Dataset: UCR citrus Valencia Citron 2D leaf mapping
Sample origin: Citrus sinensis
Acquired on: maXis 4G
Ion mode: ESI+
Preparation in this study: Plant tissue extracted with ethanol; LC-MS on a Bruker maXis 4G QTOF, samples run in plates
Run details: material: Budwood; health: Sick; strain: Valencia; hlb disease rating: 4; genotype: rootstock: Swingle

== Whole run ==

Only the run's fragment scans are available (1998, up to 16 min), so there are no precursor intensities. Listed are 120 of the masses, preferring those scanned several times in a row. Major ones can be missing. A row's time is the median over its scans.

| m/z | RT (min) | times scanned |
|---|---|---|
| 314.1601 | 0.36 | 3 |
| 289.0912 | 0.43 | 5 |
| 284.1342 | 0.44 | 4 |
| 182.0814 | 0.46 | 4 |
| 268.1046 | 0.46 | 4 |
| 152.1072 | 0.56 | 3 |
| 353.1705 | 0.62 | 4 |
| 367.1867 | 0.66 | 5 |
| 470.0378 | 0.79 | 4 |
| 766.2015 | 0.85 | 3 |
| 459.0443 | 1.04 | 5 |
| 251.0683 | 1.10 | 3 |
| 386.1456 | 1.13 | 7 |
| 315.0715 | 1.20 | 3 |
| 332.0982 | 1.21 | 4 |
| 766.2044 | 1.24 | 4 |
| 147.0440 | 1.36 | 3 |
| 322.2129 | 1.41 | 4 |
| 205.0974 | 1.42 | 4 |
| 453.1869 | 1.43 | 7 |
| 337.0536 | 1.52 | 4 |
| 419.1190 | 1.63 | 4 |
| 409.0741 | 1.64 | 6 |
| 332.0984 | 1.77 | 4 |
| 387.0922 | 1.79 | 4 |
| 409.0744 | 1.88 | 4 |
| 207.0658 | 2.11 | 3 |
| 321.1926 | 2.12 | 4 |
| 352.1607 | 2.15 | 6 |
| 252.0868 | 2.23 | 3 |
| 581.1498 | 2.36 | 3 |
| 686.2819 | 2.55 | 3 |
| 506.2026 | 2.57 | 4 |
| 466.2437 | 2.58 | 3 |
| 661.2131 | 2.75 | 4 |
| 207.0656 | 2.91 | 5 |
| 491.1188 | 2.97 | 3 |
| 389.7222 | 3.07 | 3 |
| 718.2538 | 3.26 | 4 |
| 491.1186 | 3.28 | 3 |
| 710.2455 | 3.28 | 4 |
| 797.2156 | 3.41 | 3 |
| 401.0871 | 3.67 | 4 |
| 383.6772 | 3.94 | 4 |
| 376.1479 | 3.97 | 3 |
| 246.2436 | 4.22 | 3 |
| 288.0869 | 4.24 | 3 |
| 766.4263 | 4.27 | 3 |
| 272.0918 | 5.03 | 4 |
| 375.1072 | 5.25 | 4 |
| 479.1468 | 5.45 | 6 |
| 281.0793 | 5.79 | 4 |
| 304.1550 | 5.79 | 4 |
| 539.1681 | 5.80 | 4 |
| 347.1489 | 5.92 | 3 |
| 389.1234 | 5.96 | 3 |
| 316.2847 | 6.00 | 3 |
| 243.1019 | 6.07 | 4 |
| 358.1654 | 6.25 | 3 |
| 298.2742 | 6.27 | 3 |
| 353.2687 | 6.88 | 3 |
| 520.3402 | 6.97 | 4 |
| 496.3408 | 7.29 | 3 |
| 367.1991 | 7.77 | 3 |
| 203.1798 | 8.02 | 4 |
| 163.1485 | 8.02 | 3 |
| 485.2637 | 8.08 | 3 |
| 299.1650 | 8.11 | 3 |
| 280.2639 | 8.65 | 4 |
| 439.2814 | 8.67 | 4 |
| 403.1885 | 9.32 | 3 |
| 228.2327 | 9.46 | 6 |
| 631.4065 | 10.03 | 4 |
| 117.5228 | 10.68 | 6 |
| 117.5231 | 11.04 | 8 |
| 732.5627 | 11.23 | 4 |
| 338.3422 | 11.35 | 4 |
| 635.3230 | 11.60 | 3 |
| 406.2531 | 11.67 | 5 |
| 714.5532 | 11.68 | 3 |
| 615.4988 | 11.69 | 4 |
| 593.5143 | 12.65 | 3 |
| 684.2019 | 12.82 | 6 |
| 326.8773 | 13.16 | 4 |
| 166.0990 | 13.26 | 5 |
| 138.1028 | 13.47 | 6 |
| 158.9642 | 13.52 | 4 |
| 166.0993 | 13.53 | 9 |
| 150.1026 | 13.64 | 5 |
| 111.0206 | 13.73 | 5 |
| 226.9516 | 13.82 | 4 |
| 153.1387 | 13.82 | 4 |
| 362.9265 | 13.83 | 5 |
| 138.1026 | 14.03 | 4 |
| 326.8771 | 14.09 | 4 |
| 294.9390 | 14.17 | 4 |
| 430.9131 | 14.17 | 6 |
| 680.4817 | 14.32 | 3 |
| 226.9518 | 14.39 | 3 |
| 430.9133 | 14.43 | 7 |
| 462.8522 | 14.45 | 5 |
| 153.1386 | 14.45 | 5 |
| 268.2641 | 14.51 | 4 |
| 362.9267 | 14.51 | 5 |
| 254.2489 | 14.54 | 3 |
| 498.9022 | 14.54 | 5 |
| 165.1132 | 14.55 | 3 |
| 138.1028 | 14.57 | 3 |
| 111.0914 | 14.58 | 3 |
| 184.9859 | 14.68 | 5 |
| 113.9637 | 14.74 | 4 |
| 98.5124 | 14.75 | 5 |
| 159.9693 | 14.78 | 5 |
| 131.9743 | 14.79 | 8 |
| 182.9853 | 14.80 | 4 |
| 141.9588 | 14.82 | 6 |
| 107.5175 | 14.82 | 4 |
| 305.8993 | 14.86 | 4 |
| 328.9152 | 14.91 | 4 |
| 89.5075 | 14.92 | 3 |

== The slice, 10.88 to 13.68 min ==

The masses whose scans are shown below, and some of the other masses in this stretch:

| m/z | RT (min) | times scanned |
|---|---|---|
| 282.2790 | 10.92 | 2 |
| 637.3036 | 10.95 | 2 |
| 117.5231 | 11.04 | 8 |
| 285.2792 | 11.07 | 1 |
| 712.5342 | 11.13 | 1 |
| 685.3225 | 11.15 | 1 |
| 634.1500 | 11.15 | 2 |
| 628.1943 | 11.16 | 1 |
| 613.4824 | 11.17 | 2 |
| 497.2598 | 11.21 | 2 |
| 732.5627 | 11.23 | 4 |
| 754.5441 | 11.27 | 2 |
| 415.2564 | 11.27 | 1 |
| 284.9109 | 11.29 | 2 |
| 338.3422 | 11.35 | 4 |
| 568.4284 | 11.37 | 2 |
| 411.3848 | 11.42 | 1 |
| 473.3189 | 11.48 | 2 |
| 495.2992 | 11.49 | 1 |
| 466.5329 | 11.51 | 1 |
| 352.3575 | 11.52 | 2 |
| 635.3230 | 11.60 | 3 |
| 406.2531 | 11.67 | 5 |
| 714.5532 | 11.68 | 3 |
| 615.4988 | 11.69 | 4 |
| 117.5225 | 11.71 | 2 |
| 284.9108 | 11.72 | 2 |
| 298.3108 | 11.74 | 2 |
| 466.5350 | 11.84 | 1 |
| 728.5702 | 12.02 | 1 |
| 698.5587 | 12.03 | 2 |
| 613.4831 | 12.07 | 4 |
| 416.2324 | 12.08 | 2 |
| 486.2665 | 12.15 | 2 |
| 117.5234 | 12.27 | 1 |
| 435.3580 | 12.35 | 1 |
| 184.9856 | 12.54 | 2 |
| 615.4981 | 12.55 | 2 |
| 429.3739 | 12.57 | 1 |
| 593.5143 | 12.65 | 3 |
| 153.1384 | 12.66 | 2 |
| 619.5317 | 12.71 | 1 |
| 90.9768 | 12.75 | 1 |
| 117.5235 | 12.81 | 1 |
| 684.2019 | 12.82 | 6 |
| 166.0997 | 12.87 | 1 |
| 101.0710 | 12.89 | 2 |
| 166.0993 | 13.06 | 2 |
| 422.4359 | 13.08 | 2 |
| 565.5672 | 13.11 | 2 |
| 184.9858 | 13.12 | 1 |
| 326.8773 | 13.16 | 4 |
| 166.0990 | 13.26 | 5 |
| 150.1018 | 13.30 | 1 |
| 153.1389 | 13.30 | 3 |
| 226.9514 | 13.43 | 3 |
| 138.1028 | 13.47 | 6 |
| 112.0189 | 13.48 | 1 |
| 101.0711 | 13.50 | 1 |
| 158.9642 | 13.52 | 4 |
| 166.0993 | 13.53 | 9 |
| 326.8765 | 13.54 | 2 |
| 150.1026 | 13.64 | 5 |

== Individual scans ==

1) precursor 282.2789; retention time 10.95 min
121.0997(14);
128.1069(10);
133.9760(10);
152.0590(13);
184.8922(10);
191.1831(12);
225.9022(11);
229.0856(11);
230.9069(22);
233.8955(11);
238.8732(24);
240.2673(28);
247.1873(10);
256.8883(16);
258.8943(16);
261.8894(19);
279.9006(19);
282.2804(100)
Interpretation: Tentative composition C18H36NO+. Much of the strong signal is not assigned to this ion.

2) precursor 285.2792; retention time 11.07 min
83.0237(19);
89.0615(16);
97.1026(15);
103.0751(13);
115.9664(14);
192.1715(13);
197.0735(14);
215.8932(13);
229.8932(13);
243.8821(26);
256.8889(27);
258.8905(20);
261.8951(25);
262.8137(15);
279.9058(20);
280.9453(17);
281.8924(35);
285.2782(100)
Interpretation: Tentative composition C18H37O2+. Much of the strong signal is not assigned to this ion.

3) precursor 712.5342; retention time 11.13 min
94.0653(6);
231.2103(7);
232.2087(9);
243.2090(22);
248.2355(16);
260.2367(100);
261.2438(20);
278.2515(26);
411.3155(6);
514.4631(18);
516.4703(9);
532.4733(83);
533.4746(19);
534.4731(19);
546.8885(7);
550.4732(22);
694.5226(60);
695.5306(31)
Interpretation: Tentatively the lipid HexCer 34:3;O3 (C40H73NO9, [M+H]+). Estimated probability 0.65.
Fragment ions: 695.5306 C40H73NO8+•; 550.4732 C38H62O2+•; 534.4731 C30H64NO6+ (C10H10O3 lost); 532.4733 C34H62NO3+ (C6H12O6 lost); 514.4631 C34H60NO2+ (C6H14O7 lost); 261.2438 C15H33O3+; 260.2367 C18H30N+; 231.2103 C17H27+; 94.0653 C6H8N+

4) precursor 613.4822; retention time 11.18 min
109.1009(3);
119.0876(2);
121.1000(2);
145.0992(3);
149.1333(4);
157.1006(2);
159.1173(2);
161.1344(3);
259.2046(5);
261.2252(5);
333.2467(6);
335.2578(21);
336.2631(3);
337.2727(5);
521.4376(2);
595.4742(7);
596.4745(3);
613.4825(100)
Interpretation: C39H65O5+; most likely C39H64O5 as [M+H]+. No structure assigned. A better scan would help confirm this. Estimated probability 0.88.
Fragment ions: 613.4825 C39H65O5+ (precursor); 595.4742 C39H63O4+ (H2O lost); 521.4376 C36H57O2+ (C3H8O3 lost); 337.2727 C21H37O3+; 335.2578 C21H35O3+; 159.1173 C12H15+; 157.1006 C12H13+; 149.1333 C11H17+; 109.1009 C8H13+

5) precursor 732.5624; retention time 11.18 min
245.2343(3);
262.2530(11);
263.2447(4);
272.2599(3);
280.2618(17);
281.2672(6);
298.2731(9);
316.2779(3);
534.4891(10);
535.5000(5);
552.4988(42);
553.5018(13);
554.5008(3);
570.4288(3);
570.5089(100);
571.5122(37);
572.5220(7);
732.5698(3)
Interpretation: C40H78NO10+; most likely C40H77NO10 as [M+H]+. No structure assigned. Estimated probability 0.96. Class: Sphingolipids.
Fragment ions: 732.5698 C40H78NO10+ (precursor); 570.5089 C34H68NO5+ (C6H10O5 lost); 552.4988 C34H66NO4+ (C6H12O6 lost); 534.4891 C34H64NO3+ (C6H14O7 lost); 298.2731 C18H36NO2+; 262.2530 C18H32N+

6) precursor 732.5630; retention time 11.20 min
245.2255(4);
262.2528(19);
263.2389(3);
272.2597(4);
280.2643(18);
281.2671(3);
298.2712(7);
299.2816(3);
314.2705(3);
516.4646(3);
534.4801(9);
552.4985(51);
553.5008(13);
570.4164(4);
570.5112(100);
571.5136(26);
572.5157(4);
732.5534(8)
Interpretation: C40H78NO10+; most likely C40H77NO10 as [M+H]+. No structure assigned. Estimated probability 0.97. Class: Sphingolipids.
Fragment ions: 570.5112 C34H68NO5+ (C6H10O5 lost); 552.4985 C34H66NO4+ (C6H12O6 lost); 280.2643 C18H34NO+; 262.2528 C18H32N+

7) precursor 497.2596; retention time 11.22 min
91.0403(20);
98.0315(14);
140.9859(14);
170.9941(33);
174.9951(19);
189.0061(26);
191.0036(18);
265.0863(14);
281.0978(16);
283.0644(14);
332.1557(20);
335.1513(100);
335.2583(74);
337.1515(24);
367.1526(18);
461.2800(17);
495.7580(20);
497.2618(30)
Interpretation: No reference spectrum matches. No formula scored well.

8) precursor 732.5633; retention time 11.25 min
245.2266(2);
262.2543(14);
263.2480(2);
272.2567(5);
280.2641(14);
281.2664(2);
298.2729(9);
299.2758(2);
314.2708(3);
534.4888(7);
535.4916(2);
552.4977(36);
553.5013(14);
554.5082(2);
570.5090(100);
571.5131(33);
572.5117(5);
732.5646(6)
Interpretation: C40H78NO10+; most likely C40H77NO10 as [M+H]+. No structure assigned. Estimated probability 0.99. Class: Sphingolipids.
Fragment ions: 732.5646 C40H78NO10+ (precursor); 570.5090 C34H68NO5+ (C6H10O5 lost); 552.4977 C34H66NO4+ (C6H12O6 lost); 534.4888 C34H64NO3+ (C6H14O7 lost); 280.2641 C18H34NO+; 262.2543 C18H32N+

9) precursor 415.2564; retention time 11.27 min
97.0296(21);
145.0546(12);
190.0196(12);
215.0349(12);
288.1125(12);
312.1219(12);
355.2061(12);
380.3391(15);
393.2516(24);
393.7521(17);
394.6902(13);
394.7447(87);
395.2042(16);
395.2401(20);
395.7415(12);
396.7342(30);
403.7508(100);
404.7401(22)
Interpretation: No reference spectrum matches. No formula scored well.

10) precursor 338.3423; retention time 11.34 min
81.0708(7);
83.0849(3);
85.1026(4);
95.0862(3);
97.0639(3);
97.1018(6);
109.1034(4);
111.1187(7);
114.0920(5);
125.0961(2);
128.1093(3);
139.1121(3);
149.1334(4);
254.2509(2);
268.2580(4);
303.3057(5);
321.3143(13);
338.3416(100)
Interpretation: C22H44NO+; most likely C22H43NO as [M+H]+. No structure assigned. Estimated probability 0.95. Class: Fatty Acyls.
Fragment ions: 338.3416 C22H44NO+ (precursor); 321.3143 C22H41O+ (NH3 lost); 303.3057 C22H39+ (H2O + NH3 lost); 149.1334 C11H17+; 139.1121 C9H15O+ (C13H29N lost); 125.0961 C8H13O+; 114.0920 C6H12NO+; 97.1018 C7H13+; 97.0639 C6H9O+; 95.0862 C7H11+; 83.0849 C6H11+; 81.0708 C6H9+

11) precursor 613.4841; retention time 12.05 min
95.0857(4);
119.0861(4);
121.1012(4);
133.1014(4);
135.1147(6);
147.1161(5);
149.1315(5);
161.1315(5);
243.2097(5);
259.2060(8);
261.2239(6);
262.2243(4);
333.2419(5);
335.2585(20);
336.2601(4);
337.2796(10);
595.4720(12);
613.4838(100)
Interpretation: C39H65O5+; most likely C39H64O5 as [M+H]+. No structure assigned. Estimated probability 0.92. Class: Glycerolipids.
Fragment ions: 613.4838 C39H65O5+ (precursor); 595.4720 C39H63O4+ (H2O lost); 335.2585 C21H35O3+; 333.2419 C21H33O3+; 259.2060 C18H27O+; 147.1161 C11H15+; 133.1014 C10H13+; 121.1012 C9H13+; 119.0861 C9H11+; 95.0857 C7H11+

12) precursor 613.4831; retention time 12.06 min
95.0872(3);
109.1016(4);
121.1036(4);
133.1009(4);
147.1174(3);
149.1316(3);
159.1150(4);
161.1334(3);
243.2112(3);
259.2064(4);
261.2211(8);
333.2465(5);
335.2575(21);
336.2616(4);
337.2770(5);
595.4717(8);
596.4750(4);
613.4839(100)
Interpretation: C39H65O5+; most likely C39H64O5 as [M+H]+. No structure assigned. Estimated probability 0.93. Class: Glycerolipids.
Fragment ions: 613.4839 C39H65O5+ (precursor); 595.4717 C39H63O4+ (H2O lost); 335.2575 C21H35O3+; 261.2211 C18H29O+; 259.2064 C18H27O+; 243.2112 C18H27+; 161.1334 C12H17+; 147.1174 C11H15+; 133.1009 C10H13+; 109.1016 C8H13+

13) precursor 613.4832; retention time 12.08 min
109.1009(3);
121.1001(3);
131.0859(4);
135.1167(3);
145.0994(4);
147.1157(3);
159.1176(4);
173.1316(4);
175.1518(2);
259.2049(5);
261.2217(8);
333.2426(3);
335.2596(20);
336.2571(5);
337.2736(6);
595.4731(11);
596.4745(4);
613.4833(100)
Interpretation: Composition C39H65O5+; not identified further. Estimated probability 1.00. Class: Glycerolipids.
Fragment ions: 613.4833 C39H65O5+ (precursor); 595.4731 C39H63O4+ (H2O lost); 337.2736 C21H37O3+; 335.2596 C21H35O3+; 333.2426 C21H33O3+; 261.2217 C18H29O+; 259.2049 C18H27O+; 159.1176 C12H15+; 135.1167 C10H15+; 131.0859 C10H11+; 109.1009 C8H13+

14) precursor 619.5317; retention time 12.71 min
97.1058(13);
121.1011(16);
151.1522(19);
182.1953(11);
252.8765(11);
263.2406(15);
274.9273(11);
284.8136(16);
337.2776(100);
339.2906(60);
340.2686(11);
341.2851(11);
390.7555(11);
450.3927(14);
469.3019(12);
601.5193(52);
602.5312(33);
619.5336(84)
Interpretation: Tentative composition C39H71O5+. Much of the strong signal is not assigned to this ion.

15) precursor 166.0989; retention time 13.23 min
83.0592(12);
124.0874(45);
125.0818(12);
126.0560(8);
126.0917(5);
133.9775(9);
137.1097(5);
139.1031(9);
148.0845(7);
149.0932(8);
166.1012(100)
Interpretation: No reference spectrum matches. No formula scored well. Mass differences fit C2H2O to 124.0874.

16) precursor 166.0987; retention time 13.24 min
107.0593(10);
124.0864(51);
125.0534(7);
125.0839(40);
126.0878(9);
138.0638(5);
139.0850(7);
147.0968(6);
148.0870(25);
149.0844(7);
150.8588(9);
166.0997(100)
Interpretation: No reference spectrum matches. No formula scored well. Mass differences fit H2O to 148.0870. By mass alone: 148.0870 C8H10N3+, 124.0864 C6H10N3+.

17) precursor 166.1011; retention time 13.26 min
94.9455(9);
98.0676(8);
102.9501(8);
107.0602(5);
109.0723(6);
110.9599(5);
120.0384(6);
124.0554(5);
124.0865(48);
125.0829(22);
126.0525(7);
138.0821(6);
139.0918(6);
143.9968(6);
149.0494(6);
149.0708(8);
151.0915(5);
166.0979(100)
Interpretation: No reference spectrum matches. No formula scored well.

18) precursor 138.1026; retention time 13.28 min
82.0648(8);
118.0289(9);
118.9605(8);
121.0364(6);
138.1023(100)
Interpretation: C7H12N3+; most likely C7H11N3 as [M+H]+. No structure assigned.

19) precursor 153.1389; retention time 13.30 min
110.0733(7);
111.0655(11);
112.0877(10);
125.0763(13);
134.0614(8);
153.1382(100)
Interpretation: Tentative composition C9H17N2+.

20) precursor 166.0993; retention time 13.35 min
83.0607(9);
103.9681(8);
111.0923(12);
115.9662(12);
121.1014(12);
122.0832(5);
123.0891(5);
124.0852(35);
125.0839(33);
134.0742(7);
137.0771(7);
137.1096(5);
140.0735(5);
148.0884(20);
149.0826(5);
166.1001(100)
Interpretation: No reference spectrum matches. No formula scored well. Mass differences fit H2O to 148.0884, CH4O to 134.0742. By mass alone: 121.1014 C9H13+, 111.0923 C6H11N2+, 83.0607 C4H7N2+.

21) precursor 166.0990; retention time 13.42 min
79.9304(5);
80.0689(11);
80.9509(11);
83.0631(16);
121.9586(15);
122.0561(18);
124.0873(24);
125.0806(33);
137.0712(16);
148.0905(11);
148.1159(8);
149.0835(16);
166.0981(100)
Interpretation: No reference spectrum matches. No formula scored well. Mass differences fit C2H2O to 124.0873. By mass alone: 137.0712 C7H9N2O+.

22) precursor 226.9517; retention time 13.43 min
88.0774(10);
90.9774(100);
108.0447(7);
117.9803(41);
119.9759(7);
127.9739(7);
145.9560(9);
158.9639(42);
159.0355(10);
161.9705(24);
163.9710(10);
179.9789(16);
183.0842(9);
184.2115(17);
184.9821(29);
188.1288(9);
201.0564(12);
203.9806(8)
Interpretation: Reads as salt cluster ion. Estimated probability 0.80.

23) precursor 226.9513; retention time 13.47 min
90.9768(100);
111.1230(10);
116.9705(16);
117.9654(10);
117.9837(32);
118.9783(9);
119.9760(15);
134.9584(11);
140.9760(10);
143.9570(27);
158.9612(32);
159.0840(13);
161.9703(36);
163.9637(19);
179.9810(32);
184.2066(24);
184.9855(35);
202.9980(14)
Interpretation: Reads as salt cluster ion. Estimated probability 0.80.

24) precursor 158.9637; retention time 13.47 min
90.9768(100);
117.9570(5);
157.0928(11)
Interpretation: Reads as salt cluster ion. A better scan would help confirm this. Estimated probability 0.87.

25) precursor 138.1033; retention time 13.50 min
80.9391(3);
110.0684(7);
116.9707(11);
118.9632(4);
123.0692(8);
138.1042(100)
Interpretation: Tentative composition C7H12N3+. A better scan would help confirm this.

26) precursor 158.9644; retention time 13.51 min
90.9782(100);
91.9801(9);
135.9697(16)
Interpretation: Reads as salt cluster ion. A better scan would help confirm this. Estimated probability 0.95.

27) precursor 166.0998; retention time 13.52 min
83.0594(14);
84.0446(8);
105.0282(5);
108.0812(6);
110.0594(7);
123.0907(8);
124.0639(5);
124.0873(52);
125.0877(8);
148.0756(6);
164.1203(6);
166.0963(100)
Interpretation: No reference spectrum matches. No formula scored well. By mass alone: 108.0812 C7H10N+.

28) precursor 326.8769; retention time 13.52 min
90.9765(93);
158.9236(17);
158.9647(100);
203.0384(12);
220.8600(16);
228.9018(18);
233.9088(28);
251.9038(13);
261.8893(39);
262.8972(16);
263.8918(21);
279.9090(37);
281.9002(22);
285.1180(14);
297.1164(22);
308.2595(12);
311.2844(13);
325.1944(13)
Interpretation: Reads as inorganic or metal-containing ion. A better scan would help confirm this. Estimated probability 0.72.

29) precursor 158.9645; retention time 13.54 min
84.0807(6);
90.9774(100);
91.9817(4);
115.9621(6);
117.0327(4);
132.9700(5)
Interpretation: Reads as salt cluster ion. Estimated probability 0.65.

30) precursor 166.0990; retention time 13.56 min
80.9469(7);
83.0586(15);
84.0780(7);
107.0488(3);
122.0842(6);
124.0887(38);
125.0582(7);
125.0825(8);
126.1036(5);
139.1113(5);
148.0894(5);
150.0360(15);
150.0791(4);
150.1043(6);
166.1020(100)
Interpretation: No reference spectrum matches. No formula scored well. Mass differences fit H2O to 148.0894, C2H2O to 124.0887.

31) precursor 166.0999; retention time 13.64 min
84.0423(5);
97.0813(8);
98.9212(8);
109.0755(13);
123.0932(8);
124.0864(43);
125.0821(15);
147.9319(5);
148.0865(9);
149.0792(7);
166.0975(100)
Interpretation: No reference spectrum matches. No formula scored well. Mass differences fit HNCO to 123.0932.

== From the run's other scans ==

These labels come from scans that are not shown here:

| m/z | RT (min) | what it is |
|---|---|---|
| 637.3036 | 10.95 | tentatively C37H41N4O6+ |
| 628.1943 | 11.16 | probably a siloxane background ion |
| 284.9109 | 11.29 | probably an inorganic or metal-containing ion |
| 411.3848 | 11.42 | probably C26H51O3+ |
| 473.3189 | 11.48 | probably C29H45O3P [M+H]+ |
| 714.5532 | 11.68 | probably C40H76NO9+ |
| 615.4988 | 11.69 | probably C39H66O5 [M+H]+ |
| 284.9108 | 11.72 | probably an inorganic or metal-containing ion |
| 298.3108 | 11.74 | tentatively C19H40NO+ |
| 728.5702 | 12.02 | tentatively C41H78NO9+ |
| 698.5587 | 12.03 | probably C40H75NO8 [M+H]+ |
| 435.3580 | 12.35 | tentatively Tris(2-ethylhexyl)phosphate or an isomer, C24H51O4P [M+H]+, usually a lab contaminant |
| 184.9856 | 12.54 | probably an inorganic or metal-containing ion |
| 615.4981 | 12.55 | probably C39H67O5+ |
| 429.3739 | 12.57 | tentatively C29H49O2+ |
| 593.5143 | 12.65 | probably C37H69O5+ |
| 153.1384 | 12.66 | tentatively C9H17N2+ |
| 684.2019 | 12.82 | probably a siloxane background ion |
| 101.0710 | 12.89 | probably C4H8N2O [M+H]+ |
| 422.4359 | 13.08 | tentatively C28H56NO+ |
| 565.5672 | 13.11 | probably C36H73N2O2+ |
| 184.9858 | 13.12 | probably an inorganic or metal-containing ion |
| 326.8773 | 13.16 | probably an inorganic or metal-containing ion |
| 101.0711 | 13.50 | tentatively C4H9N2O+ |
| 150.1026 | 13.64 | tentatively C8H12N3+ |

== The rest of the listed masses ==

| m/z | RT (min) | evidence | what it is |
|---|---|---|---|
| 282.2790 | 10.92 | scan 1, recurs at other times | tentatively C18H36NO+ (the spectrum may be mixed) (perhaps background, or a peak's tail) |
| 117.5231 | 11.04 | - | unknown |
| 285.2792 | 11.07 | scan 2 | tentatively C18H37O2+ (the spectrum may be mixed) |
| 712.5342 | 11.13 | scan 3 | tentatively HexCer 34:3;O3, C40H73NO9 [M+H]+ |
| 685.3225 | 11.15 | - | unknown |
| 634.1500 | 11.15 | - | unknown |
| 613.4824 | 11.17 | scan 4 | probably C39H64O5 [M+H]+ |
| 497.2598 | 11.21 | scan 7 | unknown |
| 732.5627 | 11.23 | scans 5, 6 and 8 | probably C40H77NO10 [M+H]+ |
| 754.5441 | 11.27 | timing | probably [M+Na]+ of the molecule that gives 732.5627 (C40H77NO10) |
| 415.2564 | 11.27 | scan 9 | unknown |
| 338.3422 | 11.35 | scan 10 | probably C22H43NO [M+H]+ |
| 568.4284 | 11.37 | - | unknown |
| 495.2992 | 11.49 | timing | probably [M+Na]+ of the molecule that gives 473.3189 (C29H45O3P) |
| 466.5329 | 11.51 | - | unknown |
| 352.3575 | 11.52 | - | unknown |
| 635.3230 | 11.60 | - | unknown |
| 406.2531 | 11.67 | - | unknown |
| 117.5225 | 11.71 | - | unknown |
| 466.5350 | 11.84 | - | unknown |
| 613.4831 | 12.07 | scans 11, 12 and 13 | probably C39H64O5 [M+H]+ |
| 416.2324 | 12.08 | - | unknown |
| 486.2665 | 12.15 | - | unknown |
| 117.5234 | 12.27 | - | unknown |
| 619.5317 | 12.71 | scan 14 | tentatively C39H71O5+ (the spectrum may be mixed) |
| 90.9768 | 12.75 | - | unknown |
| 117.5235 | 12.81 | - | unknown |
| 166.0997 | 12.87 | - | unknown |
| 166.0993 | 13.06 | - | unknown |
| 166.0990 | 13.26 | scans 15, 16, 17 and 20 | unknown |
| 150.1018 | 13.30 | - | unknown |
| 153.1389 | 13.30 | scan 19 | tentatively C9H17N2+ |
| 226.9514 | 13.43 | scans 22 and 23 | probably a salt cluster ion |
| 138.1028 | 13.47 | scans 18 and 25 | probably C7H11N3 [M+H]+ |
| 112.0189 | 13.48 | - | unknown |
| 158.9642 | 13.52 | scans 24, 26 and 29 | probably a salt cluster ion |
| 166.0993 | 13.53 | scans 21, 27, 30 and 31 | unknown |
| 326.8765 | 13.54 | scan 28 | probably an inorganic or metal-containing ion |

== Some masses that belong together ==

- At 11.23 min, 2 masses probably come from one molecule, C40H77NO10: 732.5627 [M+H]+ and 754.5441 [M+Na]+.
- At 11.48 min, 2 masses probably come from one molecule, C29H45O3P: 473.3189 [M+H]+ and 495.2992 [M+Na]+.